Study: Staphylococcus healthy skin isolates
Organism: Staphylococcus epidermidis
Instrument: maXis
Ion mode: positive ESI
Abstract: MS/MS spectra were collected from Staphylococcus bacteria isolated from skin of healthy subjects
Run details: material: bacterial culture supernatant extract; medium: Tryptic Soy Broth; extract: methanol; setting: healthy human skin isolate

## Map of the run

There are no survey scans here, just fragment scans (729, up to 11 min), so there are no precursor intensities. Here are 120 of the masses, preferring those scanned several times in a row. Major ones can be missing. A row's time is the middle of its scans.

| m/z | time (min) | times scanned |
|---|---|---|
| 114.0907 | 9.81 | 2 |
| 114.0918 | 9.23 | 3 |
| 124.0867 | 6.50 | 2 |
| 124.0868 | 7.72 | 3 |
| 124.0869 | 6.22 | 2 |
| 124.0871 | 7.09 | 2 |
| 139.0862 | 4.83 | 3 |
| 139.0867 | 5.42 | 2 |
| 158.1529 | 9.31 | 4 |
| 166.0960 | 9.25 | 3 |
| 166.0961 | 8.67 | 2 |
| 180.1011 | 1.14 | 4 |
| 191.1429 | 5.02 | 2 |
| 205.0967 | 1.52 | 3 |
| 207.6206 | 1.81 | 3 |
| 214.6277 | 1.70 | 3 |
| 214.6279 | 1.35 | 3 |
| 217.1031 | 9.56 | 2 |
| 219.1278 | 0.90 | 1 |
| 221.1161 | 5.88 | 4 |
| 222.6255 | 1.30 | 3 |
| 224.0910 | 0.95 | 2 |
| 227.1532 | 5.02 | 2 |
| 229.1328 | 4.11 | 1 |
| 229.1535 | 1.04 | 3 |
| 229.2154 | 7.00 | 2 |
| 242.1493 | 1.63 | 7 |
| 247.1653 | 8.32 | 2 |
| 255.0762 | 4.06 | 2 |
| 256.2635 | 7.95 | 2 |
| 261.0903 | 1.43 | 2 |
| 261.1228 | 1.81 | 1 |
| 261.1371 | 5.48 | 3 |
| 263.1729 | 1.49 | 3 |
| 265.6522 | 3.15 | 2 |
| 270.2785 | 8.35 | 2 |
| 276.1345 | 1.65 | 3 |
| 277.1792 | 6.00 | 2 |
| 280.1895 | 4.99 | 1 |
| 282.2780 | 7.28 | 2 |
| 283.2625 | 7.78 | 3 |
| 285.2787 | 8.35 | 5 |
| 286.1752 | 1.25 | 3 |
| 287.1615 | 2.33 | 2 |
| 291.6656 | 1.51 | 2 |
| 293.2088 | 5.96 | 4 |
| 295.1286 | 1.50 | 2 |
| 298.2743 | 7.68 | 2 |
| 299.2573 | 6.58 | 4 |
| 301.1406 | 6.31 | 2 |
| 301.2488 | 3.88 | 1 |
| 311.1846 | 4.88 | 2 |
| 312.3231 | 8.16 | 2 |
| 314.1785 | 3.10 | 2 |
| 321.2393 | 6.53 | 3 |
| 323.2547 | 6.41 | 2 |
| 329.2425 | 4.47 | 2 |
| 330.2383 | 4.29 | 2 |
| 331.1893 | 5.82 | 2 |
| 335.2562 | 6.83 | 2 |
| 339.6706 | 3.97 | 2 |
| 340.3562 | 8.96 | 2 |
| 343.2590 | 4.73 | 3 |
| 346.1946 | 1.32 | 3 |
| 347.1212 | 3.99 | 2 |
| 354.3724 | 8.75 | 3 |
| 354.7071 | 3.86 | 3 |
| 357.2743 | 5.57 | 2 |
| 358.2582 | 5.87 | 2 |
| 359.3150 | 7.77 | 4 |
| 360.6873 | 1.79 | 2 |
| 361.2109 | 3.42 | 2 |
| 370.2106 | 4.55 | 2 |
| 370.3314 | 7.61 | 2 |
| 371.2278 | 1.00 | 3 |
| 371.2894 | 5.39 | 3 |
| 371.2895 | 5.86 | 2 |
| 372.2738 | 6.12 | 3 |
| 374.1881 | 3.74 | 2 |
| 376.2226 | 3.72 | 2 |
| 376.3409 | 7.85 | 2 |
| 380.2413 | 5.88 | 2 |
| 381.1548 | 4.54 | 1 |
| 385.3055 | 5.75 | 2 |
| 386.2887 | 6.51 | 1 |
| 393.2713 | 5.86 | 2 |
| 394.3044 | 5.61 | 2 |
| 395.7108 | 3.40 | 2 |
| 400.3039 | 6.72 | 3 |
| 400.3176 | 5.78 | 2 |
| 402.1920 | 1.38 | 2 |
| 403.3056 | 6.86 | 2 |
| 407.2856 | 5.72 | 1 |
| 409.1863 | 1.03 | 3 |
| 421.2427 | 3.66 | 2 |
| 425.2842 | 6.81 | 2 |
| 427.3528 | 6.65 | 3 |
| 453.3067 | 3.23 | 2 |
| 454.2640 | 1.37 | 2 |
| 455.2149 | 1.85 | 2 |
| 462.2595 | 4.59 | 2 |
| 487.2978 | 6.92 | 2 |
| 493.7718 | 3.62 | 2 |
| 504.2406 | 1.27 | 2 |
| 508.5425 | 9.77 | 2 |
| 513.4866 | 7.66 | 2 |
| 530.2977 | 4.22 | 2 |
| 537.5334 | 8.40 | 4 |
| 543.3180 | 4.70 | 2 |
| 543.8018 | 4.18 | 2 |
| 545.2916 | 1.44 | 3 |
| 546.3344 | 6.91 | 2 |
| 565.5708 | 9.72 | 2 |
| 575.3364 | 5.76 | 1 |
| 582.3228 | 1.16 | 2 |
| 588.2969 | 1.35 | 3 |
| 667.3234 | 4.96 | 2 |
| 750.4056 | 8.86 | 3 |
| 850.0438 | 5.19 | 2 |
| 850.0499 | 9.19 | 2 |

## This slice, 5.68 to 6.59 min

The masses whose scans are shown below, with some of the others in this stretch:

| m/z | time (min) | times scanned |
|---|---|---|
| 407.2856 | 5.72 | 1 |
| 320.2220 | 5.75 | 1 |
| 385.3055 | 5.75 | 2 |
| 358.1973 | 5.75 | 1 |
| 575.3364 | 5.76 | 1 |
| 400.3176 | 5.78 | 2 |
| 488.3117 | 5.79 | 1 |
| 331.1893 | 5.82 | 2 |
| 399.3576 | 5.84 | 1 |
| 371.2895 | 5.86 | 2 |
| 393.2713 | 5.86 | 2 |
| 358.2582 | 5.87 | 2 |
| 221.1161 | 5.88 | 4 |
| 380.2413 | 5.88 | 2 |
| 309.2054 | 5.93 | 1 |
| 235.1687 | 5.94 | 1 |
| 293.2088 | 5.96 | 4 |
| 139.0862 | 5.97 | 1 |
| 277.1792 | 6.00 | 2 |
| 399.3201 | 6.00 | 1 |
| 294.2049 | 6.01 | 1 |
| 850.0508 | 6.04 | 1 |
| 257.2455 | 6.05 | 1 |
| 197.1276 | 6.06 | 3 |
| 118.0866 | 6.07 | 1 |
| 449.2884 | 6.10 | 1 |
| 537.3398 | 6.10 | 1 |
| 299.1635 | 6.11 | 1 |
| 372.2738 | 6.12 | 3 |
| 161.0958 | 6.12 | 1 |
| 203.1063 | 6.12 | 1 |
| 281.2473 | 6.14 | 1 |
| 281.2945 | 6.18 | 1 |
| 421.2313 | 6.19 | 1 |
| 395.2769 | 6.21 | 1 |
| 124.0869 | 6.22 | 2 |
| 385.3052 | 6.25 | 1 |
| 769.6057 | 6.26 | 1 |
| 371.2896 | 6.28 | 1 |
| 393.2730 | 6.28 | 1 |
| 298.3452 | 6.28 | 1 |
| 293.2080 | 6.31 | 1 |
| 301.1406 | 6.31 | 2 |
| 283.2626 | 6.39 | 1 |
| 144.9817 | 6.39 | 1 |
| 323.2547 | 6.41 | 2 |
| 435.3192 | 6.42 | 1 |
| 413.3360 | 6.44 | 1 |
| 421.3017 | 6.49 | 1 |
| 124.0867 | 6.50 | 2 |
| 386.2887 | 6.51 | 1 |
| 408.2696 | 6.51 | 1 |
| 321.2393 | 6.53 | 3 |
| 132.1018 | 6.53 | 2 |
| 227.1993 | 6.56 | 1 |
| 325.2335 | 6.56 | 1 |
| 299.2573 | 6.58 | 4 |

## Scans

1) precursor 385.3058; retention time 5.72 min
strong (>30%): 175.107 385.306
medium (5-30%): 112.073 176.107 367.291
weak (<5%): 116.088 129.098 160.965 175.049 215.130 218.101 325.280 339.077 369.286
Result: Ion formula probably C21H41N2O4+. This scan alone may not settle the call.
Peak formulas, by exact mass: 175.107 = C7H15N2O3+; 176.107 = C11H14NO+; 367.291 = C21H39N2O3+; 385.306 = C21H41N2O4+ (precursor)

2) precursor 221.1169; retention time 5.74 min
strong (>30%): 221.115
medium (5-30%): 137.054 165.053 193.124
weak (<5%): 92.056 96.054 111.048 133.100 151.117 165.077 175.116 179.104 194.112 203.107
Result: Ion formula probably C13H17O3+.

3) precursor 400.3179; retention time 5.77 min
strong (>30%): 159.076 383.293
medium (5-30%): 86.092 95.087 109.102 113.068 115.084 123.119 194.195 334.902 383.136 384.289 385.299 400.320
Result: Ion formula probably C21H42N3O4+. Another ion of the same compound would help confirm this.
Peak formulas, by exact mass: 95.087 = C7H11+; 109.102 = C8H13+; 159.076 = C6H11N2O3+; 383.293 = C21H39N2O4+; 384.289 = C20H38N3O4+; 400.320 = C21H42N3O4+ (precursor)

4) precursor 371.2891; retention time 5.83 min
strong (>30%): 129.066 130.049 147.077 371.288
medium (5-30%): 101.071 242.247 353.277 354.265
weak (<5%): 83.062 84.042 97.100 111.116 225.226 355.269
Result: Ion C20H39N2O4+, likely [M+H]+ of C20H38N2O4; structure open. Class: Carboxylic acids and derivatives.
Peak formulas, by exact mass: 97.100 = C7H13+; 101.071 = C4H9N2O+; 129.066 = C5H9N2O2+; 130.049 = C5H8NO3+; 147.077 = C5H11N2O3+; 242.247 = C15H32NO+; 353.277 = C20H37N2O3+; 354.265 = C20H36NO4+; 371.288 = C20H39N2O4+ (precursor)
Possible structures for C20H38N2O4 [M+H]+ (probability): 5-amino-5-oxo-2-(pentadecanoylamino)pentanoic acid, CCCCCCCCCCCCCCC(=O)NC(CCC(N)=O)C(=O)O (in silico) (0.09); other (0.91)

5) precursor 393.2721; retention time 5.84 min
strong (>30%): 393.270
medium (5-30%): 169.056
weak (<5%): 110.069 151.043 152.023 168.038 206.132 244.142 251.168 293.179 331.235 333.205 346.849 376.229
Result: Comes out with scan 4, and the two masses fit one molecule, C20H38N2O4, as [M+H]+ there and [M+Na]+ here. That would make the ion C20H38N2NaO4+.
Peak formulas, by exact mass: 169.056 = C5H10N2NaO3+; 333.205 = C18H30NaO4+; 393.270 = C20H38N2NaO4+ (precursor)

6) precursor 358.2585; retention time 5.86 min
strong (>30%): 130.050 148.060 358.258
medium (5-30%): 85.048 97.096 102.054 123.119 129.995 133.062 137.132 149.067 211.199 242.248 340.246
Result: Tentatively 2-(tetradecanoylamino)pentanedioic acid, CCCCCCCCCCCCCC(=O)NC(CCC(=O)O)C(=O)O or a related isomer (C19H35NO5, [M+H]+). Class: Carboxylic acids and derivatives. This scan alone may not settle the call.
Peak formulas, by exact mass: 102.054 = C4H8NO2+; 130.050 = C5H8NO3+; 137.132 = C10H17+; 148.060 = C5H10NO4+; 242.248 = C15H32NO+; 340.246 = C19H34NO4+; 358.258 = C19H36NO5+ (precursor)
Possible structures for C19H35NO5 [M+H]+ (probability): 2-(tetradecanoylamino)pentanedioic acid, CCCCCCCCCCCCCC(=O)NC(CCC(=O)O)C(=O)O (0.40); other (0.60)

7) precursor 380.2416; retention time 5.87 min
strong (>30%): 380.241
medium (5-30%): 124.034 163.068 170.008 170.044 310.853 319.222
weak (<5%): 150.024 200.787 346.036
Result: Elutes with scan 6, and the two masses fit one molecule, C19H35NO5, as [M+H]+ there and [M+Na]+ here. The ion is then C19H35NNaO5+.

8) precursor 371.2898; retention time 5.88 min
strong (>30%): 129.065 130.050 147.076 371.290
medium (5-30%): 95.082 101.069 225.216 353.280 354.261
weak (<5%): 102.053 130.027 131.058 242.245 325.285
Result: Ion formula C20H39N2O4+; adduct and structure open.
Peak formulas, by exact mass: 129.065 = C5H9N2O2+; 130.050 = C5H8NO3+; 147.076 = C5H11N2O3+; 242.245 = C15H32NO+; 325.285 = C19H37N2O2+; 353.280 = C20H37N2O3+; 354.261 = C20H36NO4+

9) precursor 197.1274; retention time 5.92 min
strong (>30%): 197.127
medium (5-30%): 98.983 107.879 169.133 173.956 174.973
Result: Ion C10H17N2O2+, likely [M+H]+ of C10H16N2O2; structure open. This scan alone may not settle the call.
Peak formulas, by exact mass: 169.133 = C9H17N2O+; 197.127 = C10H17N2O2+ (precursor)

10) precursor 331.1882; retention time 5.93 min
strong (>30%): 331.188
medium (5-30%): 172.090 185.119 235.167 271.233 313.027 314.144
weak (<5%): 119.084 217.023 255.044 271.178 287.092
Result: Ion formula C18H28NaO4+; adduct and structure open. Another ion of the same compound would help confirm this.

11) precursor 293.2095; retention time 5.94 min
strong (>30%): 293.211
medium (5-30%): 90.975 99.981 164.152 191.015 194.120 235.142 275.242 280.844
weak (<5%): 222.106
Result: Ion formula probably C18H29O3+. This scan alone may not settle the call.

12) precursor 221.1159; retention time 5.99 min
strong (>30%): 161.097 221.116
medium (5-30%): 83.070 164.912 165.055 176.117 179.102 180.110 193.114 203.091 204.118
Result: Ion C13H17O3+, likely [M+H]+ of C13H16O3; structure open. This scan alone may not settle the call.
Peak formulas, by exact mass: 161.097 = C11H13O+; 165.055 = C9H9O3+; 221.116 = C13H17O3+ (precursor)

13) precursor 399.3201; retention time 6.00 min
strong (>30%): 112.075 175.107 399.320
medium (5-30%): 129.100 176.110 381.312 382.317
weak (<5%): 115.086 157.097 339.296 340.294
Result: Ion C22H43N2O4+, likely [M+H]+ of C22H42N2O4; structure open. Class: Carboxylic acids and derivatives.
Peak formulas, by exact mass: 112.075 = C6H10NO+; 129.100 = C6H13N2O+; 175.107 = C7H15N2O3+; 339.296 = C20H39N2O2+; 381.312 = C22H41N2O3+; 399.320 = C22H43N2O4+ (precursor)
Possible structures for C22H42N2O4 [M+H]+ (probability): CCCCCCCCCCCCCCC(=O)NC(CCCNC(C)=O)C(=O)O (in silico) (0.15); CCCCCCCCCCCCCCC(=O)NCCCC(NC(C)=O)C(=O)O (in silico) (0.05); other (0.80)

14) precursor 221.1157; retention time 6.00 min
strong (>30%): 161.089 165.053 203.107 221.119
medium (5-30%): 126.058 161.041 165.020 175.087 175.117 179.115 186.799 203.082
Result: Ion formula probably C13H17O3+. This scan alone may not settle the call.

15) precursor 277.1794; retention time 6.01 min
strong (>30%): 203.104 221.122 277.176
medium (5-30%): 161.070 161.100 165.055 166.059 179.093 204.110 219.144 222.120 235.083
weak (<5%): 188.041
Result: Ion formula C17H25O3+; adduct and structure open. This scan alone may not settle the call. Some main peaks are unassigned, so the spectrum may be mixed.

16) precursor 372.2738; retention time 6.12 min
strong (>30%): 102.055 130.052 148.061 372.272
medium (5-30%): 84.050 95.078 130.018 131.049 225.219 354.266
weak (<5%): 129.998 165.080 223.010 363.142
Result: Ion C20H38NO5+, likely [M+H]+ of C20H37NO5; structure open. This scan alone may not settle the call.
Peak formulas, by exact mass: 102.055 = C4H8NO2+; 131.049 = C9H7O+; 148.061 = C5H10NO4+; 225.219 = C15H29O+; 354.266 = C20H36NO4+; 372.272 = C20H38NO5+ (precursor)

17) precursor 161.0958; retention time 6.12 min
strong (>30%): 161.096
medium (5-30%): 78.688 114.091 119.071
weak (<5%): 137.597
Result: Ion formula probably C11H13O+. This scan alone may not settle the call.

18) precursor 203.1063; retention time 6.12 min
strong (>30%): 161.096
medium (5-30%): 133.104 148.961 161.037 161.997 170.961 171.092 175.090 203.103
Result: Ion C13H15O2+, likely [M+H]+ of C13H14O2; structure open.
Peak formulas, by exact mass: 161.096 = C11H13O+
Possible structures for C13H14O2 [M+H]+ (probability): octadecanoyl-[ACP], C=C(C)C1Cc2cc(C(C)=O)ccc2O1 (0.46); 5-ethylidene-4-(4-methylphenyl)oxolan-2-one, CC=C1OC(=O)CC1c1ccc(C)cc1 (0.07); CC(=O)c1ccc2c(c1)C=CC(C)(C)O2 (0.03); other (0.44)

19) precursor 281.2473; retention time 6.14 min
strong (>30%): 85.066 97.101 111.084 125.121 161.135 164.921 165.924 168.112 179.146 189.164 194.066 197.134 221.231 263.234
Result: Ion formula probably C18H33O2+. This scan alone may not settle the call.

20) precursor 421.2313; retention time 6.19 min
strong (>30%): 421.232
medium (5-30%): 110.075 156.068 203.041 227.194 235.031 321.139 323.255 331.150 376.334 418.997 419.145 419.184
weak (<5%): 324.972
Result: Tentatively Tri(butoxyethyl)phosphate, CCCCOCCOP(=O)(OCCOCCCC)OCCOCCCC or a related isomer (C18H39O7P, [M+Na]+).

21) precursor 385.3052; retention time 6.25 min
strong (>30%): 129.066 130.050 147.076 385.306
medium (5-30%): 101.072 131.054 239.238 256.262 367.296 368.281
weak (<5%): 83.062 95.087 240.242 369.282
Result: Level 2: Gln-C16:0 | C21H40N2O4 | [M+H]+ | C(CCCCCCCCCCCCC)CC(=O)NC(CCC(N)=O)C(=O)O Chain isomers are possible.
Peak formulas, by exact mass: 83.062 = C4H7N2+; 95.087 = C7H11+; 101.072 = C4H9N2O+; 129.066 = C5H9N2O2+; 130.050 = C5H8NO3+; 147.076 = C5H11N2O3+; 239.238 = C16H31O+; 256.262 = C16H34NO+; 385.306 = C21H41N2O4+ (precursor)

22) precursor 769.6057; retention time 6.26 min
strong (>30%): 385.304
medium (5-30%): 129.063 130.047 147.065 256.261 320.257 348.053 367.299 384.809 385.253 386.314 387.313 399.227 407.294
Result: Appears at about the same time as scan 21, and the two masses fit one molecule, C21H40N2O4, as [M+H]+ there and [2M+H]+ here. The ion is then C42H81N4O8+.
Peak formulas, by exact mass: 256.261 = C16H34NO+; 385.304 = C21H41N2O4+; 386.314 = C24H40N3O+

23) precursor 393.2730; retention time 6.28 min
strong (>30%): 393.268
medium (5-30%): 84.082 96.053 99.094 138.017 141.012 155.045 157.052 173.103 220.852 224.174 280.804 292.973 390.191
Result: Ion formula C20H38N2NaO4+; adduct and structure open. Another ion of the same compound would help confirm this.

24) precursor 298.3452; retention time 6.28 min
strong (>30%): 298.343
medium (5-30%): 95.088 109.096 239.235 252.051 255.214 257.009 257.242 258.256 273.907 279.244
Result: Ion formula probably C20H44N+.

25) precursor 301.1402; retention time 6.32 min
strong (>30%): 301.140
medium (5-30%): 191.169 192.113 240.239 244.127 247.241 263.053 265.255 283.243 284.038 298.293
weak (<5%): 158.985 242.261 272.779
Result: Ion formula probably C16H22NaO4+. This scan alone may not settle the call.

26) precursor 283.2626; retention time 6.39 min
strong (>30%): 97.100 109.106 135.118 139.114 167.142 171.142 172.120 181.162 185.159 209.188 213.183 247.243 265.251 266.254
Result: Ion formula C18H35O2+; adduct and structure open. Some main peaks are unassigned, so the spectrum may be mixed.

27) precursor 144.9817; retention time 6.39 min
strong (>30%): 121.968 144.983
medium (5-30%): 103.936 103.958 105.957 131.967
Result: Reads as inorganic or metal-containing ion.

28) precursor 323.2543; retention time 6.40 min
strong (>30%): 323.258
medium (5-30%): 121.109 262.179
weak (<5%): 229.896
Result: Ion formula probably C20H35O3+. This scan alone may not settle the call.

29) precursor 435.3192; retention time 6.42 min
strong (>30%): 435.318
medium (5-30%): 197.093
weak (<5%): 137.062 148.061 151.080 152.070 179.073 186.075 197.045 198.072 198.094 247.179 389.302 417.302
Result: Ion C23H44N2NaO4+, likely [M+Na]+ of C23H44N2O4; structure open. Class: Carboxylic acids and derivatives. Another ion of the same compound would help confirm this.
Peak formulas, by exact mass: 148.061 = C5H10NO4+; 152.070 = C8H10NO2+; 198.072 = C7H13NNaO4+; 247.179 = C13H24N2NaO+; 435.318 = C23H44N2NaO4+ (precursor)

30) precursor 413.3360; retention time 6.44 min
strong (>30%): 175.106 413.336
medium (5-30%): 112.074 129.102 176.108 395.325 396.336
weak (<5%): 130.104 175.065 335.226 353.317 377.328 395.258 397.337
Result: Comes out with scan 29, and the two masses fit one molecule, C23H44N2O4, as [M+Na]+ there and [M+H]+ here. So this ion is probably C23H45N2O4+.
Peak formulas, by exact mass: 129.102 = C6H13N2O+; 175.106 = C7H15N2O3+; 353.317 = C21H41N2O2+; 395.325 = C23H43N2O3+; 413.336 = C23H45N2O4+ (precursor)
Possible structures for C23H44N2O4 [M+H]+ (probability): CCCCCCCCCCCCCCCC(=O)NC(CCCNC(C)=O)C(=O)O (in silico) (0.18); CCCCCCCCCCCCCCCC(=O)NCCCC(NC(C)=O)C(=O)O (0.12); other (0.70)

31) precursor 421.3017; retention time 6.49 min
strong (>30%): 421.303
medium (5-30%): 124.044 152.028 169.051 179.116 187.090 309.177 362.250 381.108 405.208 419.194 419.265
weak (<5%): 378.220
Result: Ion formula probably C22H42N2NaO4+. Another ion of the same compound would help confirm this.

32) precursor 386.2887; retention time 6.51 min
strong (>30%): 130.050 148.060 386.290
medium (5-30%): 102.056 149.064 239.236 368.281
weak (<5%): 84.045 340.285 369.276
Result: [M+H]+ of C21H39NO5; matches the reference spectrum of C(CCC(=O)O)(NC(=O)CCCCCCCCCCCCCCC)C(=O)O. The spectrum does not place double bonds or branches.
Peak formulas, by exact mass: 84.045 = C4H6NO+; 102.056 = C4H8NO2+; 130.050 = C5H8NO3+; 148.060 = C5H10NO4+; 239.236 = C16H31O+; 386.290 = C21H40NO5+ (precursor)

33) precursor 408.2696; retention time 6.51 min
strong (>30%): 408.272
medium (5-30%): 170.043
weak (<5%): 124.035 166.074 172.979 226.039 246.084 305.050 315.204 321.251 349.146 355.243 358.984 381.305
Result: Comes out with scan 32, and together they fit one molecule, C21H39NO5, as [M+H]+ there and [M+Na]+ here. The ion is then C21H39NNaO5+.
Peak formulas, by exact mass: 124.035 = C4H7NNaO2+; 355.243 = C18H36NaO5+; 408.272 = C21H39NNaO5+ (precursor)

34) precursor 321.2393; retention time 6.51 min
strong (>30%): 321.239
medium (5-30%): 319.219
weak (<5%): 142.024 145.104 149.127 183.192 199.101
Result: Ion formula C18H34NaO3+; adduct and structure open. Another ion of the same compound would help confirm this.

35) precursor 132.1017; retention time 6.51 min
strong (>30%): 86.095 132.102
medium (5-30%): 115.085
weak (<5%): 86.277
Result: Tentatively Leucine, CC(C)CC(N)C(=O)O or a related isomer (C6H13NO2, [M+H]+). Class: Carboxylic acids and derivatives. This scan alone may not settle the call.
Peak formulas, by exact mass: 86.095 = C5H12N+; 132.102 = C6H14NO2+ (precursor)

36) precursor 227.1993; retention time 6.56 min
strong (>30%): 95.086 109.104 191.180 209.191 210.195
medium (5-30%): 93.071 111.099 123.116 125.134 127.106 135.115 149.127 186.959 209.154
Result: Neutral losses: H2O to 209.191, 2 H2O to 191.180. Small ions: 125.134 C9H17+, 95.086 C7H11+. No confident formula. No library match.

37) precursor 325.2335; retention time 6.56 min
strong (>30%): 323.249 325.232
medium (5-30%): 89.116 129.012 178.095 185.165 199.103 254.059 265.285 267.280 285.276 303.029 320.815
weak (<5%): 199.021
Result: Ion formula C17H34NaO4+; adduct and structure open. Another ion of the same compound would help confirm this.

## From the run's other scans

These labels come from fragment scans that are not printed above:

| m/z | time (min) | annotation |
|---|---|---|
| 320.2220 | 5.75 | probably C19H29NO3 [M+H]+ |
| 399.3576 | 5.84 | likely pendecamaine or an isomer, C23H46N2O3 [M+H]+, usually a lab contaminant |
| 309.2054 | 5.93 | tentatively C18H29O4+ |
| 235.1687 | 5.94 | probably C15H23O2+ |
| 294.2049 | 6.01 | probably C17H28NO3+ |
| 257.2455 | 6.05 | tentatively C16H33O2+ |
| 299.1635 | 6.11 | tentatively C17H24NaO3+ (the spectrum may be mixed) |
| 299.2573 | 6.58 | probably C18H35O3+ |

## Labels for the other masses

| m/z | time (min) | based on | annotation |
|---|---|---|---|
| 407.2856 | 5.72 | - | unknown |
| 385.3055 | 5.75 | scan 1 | tentatively C21H41N2O4+ |
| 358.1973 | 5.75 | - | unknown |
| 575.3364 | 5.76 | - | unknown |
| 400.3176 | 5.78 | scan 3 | tentatively C21H42N3O4+ |
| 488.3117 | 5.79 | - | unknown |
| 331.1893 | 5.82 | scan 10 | probably C18H28NaO4+ |
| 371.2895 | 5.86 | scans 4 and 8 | probably C20H38N2O4 [M+H]+ |
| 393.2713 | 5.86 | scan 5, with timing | probably [M+Na]+ of the molecule that gives 371.2895 (C20H38N2O4) |
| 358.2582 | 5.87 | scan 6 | tentatively 2-(tetradecanoylamino)pentanedioic acid or an isomer, C19H35NO5 [M+H]+ |
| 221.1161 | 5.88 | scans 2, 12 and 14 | probably C13H16O3 [M+H]+ |
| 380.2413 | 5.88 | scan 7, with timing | probably [M+Na]+ of the molecule that gives 358.2582 (tentatively 2-(tetradecanoylamino)pentanedioic acid or an isomer) |
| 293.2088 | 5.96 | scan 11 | tentatively C18H29O3+ |
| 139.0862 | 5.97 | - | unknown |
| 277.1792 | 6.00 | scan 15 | probably C17H25O3+ (the spectrum may be mixed) |
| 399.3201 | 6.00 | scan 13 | probably C22H42N2O4 [M+H]+ |
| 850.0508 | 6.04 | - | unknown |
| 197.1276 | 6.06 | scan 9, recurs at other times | probably C10H16N2O2 [M+H]+ (perhaps background, or a peak's tail) |
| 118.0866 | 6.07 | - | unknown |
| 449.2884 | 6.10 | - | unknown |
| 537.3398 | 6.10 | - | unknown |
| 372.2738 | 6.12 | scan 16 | probably C20H37NO5 [M+H]+ |
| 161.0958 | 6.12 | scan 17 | tentatively C11H13O+ |
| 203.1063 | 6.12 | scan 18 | probably C13H14O2 [M+H]+ |
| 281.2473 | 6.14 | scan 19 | tentatively C18H33O2+ |
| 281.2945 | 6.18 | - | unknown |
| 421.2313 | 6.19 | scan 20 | tentatively Tri(butoxyethyl)phosphate or an isomer, C18H39O7P [M+Na]+, usually a lab contaminant |
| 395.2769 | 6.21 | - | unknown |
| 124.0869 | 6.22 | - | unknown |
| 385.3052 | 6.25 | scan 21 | putatively Gln-C16:0 or an isomer, C21H40N2O4 [M+H]+ |
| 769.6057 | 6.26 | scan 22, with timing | probably [2M+H]+ of the molecule that gives 385.3052 (putatively Gln-C16:0 or an isomer) |
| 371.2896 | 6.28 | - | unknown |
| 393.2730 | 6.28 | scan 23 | probably C20H38N2NaO4+ |
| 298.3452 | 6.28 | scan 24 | tentatively C20H44N+ |
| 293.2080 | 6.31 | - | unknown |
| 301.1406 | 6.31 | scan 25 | tentatively C16H22NaO4+ |
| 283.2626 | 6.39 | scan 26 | probably C18H35O2+ (the spectrum may be mixed) |
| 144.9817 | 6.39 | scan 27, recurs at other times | probably an inorganic or metal-containing ion (perhaps background, or a peak's tail) |
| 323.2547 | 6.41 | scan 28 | tentatively C20H35O3+ |
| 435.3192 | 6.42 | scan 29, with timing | probably [M+Na]+ of the molecule that gives 413.3360 (C23H44N2O4) |
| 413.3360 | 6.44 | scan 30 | probably C23H44N2O4 [M+H]+ |
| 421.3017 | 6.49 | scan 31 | tentatively C22H42N2NaO4+ |
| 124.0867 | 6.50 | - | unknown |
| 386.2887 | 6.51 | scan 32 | putatively CCCCCCCCCCCCCCCC(=O)NC(CCC(=O)O)C(=O)O or an isomer, C21H39NO5 [M+H]+ |
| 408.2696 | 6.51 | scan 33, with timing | probably [M+Na]+ of the molecule that gives 386.2887 (putatively CCCCCCCCCCCCCCCC(=O)NC(CCC(=O)O)C(=O)O or an isomer) |
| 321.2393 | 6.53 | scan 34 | probably C18H34NaO3+ |
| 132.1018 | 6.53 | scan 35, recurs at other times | tentatively Leucine or an isomer, C6H13NO2 [M+H]+ (perhaps background, or a peak's tail) |
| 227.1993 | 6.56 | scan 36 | unknown |
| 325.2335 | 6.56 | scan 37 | probably C17H34NaO4+ |

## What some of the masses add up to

- At 5.86 min, 2 masses probably come from one molecule, C20H38N2O4: 371.2895 [M+H]+ and 393.2713 [M+Na]+.
- At 5.87 min, 2 masses probably come from one molecule, tentatively 2-(tetradecanoylamino)pentanedioic acid or an isomer (C19H35NO5): 358.2582 [M+H]+ and 380.2413 [M+Na]+.
- At 6.25 min, 2 masses probably come from one molecule, putatively Gln-C16:0 or an isomer (C21H40N2O4): 385.3052 [M+H]+ and 769.6057 [2M+H]+.
- At 6.44 min, 2 masses probably come from one molecule, C23H44N2O4: 413.3360 [M+H]+ and 435.3192 [M+Na]+.
- At 6.51 min, 2 masses probably come from one molecule, putatively CCCCCCCCCCCCCCCC(=O)NC(CCC(=O)O)C(=O)O or an isomer (C21H39NO5): 386.2887 [M+H]+ and 408.2696 [M+Na]+.